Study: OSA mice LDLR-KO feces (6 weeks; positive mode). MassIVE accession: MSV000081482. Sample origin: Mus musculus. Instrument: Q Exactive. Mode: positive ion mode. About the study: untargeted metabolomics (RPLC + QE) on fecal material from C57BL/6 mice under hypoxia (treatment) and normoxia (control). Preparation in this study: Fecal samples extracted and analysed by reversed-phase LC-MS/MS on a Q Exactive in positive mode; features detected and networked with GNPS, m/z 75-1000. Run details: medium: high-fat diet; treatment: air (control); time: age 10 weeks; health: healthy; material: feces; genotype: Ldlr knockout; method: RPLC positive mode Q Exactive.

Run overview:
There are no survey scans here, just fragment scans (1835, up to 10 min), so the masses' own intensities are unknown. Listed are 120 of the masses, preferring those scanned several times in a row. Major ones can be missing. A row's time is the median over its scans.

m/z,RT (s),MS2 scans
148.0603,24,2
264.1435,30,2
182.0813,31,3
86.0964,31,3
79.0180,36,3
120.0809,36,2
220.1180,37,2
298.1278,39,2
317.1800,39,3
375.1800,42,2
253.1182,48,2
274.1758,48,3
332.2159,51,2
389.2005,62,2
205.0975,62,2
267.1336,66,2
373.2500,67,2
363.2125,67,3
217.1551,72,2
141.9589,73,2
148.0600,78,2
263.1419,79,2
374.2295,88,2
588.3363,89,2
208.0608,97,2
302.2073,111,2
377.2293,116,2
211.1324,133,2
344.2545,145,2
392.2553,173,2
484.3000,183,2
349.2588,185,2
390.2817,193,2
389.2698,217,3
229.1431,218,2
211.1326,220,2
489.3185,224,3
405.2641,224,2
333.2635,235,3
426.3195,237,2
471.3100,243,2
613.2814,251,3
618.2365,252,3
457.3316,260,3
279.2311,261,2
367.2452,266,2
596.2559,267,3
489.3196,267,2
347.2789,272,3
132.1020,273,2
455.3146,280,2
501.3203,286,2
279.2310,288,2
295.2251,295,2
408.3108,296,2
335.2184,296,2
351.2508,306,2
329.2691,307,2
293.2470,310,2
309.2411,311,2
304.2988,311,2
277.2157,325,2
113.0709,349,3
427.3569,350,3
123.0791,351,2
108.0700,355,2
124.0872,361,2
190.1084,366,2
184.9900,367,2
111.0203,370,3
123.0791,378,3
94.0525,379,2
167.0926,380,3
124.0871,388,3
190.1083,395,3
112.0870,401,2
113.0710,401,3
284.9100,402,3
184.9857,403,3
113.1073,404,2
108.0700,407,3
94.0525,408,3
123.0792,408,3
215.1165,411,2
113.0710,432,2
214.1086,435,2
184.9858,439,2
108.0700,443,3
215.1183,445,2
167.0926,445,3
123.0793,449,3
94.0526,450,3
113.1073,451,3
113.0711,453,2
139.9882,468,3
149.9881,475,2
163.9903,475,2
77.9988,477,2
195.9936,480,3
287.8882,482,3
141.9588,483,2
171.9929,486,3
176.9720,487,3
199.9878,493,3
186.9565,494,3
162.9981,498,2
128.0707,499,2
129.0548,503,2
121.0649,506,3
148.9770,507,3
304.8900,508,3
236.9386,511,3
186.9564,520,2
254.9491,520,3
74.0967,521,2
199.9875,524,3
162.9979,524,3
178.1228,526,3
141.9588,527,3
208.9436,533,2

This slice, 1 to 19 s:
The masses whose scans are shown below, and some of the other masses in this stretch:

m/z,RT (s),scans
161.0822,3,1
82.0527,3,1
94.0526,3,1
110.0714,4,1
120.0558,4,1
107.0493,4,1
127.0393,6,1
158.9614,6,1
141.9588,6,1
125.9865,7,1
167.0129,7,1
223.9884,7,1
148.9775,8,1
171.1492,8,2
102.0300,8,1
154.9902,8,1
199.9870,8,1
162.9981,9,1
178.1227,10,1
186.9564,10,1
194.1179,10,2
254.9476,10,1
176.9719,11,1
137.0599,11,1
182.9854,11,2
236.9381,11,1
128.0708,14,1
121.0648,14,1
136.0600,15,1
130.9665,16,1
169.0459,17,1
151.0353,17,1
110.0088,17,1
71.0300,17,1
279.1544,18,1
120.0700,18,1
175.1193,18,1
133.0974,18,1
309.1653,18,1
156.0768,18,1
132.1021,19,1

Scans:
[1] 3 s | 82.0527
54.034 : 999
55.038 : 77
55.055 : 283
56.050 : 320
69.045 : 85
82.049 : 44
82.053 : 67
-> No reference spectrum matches. Formula: undetermined. Fragments with one fitting formula: 69.045 C3H5N2+, 54.034 C3H4N+.

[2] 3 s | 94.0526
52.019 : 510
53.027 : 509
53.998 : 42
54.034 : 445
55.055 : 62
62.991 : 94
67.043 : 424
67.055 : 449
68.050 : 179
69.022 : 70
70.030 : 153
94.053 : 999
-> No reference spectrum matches. Formula: undetermined. Precursor loses HCN to 67.043. Fragments with one fitting formula: 54.034 C3H4N+, 52.019 C3H2N+.

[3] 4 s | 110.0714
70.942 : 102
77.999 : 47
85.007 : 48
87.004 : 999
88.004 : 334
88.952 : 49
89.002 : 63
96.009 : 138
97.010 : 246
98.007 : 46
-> Ion formula C5H8N3+; adduct and structure open. A better scan would help confirm this. Much of the strong signal is not assigned to this ion.

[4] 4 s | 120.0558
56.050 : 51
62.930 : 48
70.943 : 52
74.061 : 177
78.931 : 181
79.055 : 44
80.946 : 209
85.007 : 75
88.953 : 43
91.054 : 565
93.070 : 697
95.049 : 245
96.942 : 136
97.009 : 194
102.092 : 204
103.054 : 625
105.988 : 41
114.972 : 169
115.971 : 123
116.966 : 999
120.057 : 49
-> Ion formula C6H6N3+; adduct and structure open. A better scan would help confirm this. Much of the strong signal is not assigned to this ion.

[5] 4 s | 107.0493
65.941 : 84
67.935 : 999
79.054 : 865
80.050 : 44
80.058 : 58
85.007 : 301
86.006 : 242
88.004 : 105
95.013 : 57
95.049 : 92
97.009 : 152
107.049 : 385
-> Ion formula C7H7O+; adduct and structure open. Much of the strong signal is not assigned to this ion.

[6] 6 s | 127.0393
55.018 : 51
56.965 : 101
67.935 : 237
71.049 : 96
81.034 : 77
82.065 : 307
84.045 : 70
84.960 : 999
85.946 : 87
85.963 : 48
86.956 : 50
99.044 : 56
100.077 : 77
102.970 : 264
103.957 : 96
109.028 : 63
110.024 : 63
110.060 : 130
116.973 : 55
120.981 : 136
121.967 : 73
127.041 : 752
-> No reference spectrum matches. Formula: undetermined. Fragments with one fitting formula: 81.034 C5H5O+, 55.018 C3H3O+.

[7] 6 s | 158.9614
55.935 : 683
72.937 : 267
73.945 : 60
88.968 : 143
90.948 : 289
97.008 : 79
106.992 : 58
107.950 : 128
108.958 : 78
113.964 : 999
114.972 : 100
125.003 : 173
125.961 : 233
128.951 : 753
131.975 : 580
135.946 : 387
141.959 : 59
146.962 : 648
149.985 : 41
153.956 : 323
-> Likely salt cluster ion.

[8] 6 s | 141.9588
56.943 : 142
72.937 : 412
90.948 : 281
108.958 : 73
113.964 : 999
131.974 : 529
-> Likely inorganic or metal-containing ion.

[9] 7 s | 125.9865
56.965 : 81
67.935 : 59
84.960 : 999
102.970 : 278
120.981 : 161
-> Likely calcium adduct ion: CaC3H4NO2+.

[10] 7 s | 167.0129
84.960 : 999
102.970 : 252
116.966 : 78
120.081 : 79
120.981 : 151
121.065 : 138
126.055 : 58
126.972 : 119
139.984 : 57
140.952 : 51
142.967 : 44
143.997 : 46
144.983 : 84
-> Likely calcium adduct ion: CaC5H7N2O2+.

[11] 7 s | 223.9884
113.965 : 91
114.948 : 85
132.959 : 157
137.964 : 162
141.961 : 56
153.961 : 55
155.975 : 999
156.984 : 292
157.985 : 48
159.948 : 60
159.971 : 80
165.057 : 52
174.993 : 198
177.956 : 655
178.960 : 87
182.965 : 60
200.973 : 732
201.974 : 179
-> Likely inorganic or metal-containing ion.

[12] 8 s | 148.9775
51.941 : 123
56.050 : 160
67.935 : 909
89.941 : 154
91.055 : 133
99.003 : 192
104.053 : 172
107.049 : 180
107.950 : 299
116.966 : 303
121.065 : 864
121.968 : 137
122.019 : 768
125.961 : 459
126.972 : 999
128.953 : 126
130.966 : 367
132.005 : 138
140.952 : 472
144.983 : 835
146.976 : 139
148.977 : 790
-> Likely inorganic or metal-containing ion.

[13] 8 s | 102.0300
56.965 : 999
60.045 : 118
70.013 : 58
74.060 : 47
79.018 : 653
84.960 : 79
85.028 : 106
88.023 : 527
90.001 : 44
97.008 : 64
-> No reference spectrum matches. Formula: undetermined. Fragments with one fitting formula: 85.028 C4H5O2+.

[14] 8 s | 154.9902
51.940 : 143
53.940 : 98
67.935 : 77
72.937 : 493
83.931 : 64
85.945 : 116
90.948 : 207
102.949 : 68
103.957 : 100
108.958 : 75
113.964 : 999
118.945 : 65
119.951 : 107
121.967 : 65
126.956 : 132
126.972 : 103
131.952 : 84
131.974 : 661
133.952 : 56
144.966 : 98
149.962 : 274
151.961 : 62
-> Likely inorganic or metal-containing ion.

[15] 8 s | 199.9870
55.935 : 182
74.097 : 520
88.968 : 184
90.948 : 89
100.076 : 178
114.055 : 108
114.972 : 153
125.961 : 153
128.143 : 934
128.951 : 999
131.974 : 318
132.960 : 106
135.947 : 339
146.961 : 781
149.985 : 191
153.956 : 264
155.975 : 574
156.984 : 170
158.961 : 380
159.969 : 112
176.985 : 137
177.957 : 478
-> Likely inorganic or metal-containing ion.

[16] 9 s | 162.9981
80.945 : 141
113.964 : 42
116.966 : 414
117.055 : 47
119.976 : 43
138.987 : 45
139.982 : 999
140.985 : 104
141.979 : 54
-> Likely inorganic or metal-containing ion.

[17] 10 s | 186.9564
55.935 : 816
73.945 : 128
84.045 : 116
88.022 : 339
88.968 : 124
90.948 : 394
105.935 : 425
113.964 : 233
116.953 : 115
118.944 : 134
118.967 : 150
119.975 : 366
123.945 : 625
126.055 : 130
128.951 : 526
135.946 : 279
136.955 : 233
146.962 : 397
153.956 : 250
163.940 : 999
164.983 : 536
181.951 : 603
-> Likely inorganic or metal-containing ion.

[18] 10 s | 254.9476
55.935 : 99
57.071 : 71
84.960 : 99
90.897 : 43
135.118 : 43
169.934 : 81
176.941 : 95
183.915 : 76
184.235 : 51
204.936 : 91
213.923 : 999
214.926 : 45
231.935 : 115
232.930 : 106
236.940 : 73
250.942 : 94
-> Likely inorganic or metal-containing ion.

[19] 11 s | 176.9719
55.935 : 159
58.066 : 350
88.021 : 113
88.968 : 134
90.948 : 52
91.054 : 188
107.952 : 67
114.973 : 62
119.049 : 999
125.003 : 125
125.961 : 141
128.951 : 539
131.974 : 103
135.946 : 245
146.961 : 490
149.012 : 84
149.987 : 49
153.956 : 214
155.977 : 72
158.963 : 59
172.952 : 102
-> Likely inorganic or metal-containing ion.

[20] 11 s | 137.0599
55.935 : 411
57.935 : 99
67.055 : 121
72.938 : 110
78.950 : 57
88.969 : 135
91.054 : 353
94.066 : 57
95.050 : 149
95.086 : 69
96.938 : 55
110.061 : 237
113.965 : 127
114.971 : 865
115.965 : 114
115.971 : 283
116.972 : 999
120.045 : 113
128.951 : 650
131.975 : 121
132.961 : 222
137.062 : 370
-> Ion formula probably C8H9O2+. This spectrum alone may not be enough to confirm it. Much of the strong signal is not assigned to this ion.

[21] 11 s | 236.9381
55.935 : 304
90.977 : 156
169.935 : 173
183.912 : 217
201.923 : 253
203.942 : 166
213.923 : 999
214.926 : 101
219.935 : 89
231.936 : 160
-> Likely inorganic or metal-containing ion.

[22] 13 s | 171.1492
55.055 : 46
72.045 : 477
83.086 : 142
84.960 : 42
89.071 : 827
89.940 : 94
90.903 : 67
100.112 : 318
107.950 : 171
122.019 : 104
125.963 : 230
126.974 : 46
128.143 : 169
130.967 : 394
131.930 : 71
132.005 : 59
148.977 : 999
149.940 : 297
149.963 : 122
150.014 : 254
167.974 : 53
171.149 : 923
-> Ion formula C9H19N2O+; adduct and structure open.

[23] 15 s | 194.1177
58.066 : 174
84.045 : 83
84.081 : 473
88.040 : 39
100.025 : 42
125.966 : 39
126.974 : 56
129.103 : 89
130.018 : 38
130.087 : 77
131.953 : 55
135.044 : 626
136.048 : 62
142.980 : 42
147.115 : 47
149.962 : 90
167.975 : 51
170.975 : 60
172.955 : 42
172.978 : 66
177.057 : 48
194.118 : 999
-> Ion C11H16NO2+, likely [M+H]+ of C11H15NO2; structure open.
Annotated peaks:
- m/z 194.118 C11H16NO2+ (precursor)
- m/z 135.044 C8H7O2+
- m/z 130.087 C6H12NO2+
- m/z 88.040 C3H6NO2+
- m/z 84.081 C5H10N+
- m/z 84.045 C4H6NO+
- m/z 58.066 C3H8N+

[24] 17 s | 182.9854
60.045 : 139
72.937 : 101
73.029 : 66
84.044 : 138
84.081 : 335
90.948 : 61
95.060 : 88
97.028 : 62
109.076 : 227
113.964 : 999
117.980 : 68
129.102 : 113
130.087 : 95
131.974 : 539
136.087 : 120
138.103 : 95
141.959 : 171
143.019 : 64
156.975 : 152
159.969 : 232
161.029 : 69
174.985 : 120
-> Likely inorganic or metal-containing ion. A better scan would help confirm this.

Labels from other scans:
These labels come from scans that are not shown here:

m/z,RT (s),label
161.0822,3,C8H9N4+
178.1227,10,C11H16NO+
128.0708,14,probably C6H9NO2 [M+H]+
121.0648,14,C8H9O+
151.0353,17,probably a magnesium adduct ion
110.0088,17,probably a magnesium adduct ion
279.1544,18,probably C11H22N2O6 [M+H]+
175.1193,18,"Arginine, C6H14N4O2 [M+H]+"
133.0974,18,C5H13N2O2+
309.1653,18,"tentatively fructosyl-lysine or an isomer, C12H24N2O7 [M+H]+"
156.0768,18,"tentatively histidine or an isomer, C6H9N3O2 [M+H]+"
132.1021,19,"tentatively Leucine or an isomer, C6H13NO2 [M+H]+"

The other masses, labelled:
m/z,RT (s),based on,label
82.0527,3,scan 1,no label
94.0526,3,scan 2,no label
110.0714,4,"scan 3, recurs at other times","probably C5H8N3+ (the spectrum may be mixed) (perhaps background, or a peak's tail)"
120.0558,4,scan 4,probably C6H6N3+ (the spectrum may be mixed)
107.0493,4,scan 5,probably C7H7O+ (the spectrum may be mixed)
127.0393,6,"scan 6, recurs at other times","no label (perhaps background, or a peak's tail)"
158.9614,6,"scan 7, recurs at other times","probably a salt cluster ion (perhaps background, or a peak's tail)"
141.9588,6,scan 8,probably an inorganic or metal-containing ion
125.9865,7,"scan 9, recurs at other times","probably a calcium adduct ion (perhaps background, or a peak's tail)"
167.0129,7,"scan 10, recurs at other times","probably a calcium adduct ion (perhaps background, or a peak's tail)"
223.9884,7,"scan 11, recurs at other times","probably an inorganic or metal-containing ion (perhaps background, or a peak's tail)"
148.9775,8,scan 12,probably an inorganic or metal-containing ion
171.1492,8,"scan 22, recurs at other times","probably C9H19N2O+ (perhaps background, or a peak's tail)"
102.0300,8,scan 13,no label
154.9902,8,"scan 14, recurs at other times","probably an inorganic or metal-containing ion (perhaps background, or a peak's tail)"
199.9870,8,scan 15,probably an inorganic or metal-containing ion
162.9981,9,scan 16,probably an inorganic or metal-containing ion
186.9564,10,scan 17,probably an inorganic or metal-containing ion
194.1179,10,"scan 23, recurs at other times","probably C11H15NO2 [M+H]+ (perhaps background, or a peak's tail)"
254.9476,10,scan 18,probably an inorganic or metal-containing ion
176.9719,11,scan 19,probably an inorganic or metal-containing ion
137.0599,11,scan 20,tentatively C8H9O2+ (the spectrum may be mixed)
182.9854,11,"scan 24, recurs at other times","probably an inorganic or metal-containing ion (perhaps background, or a peak's tail)"
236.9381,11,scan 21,probably an inorganic or metal-containing ion
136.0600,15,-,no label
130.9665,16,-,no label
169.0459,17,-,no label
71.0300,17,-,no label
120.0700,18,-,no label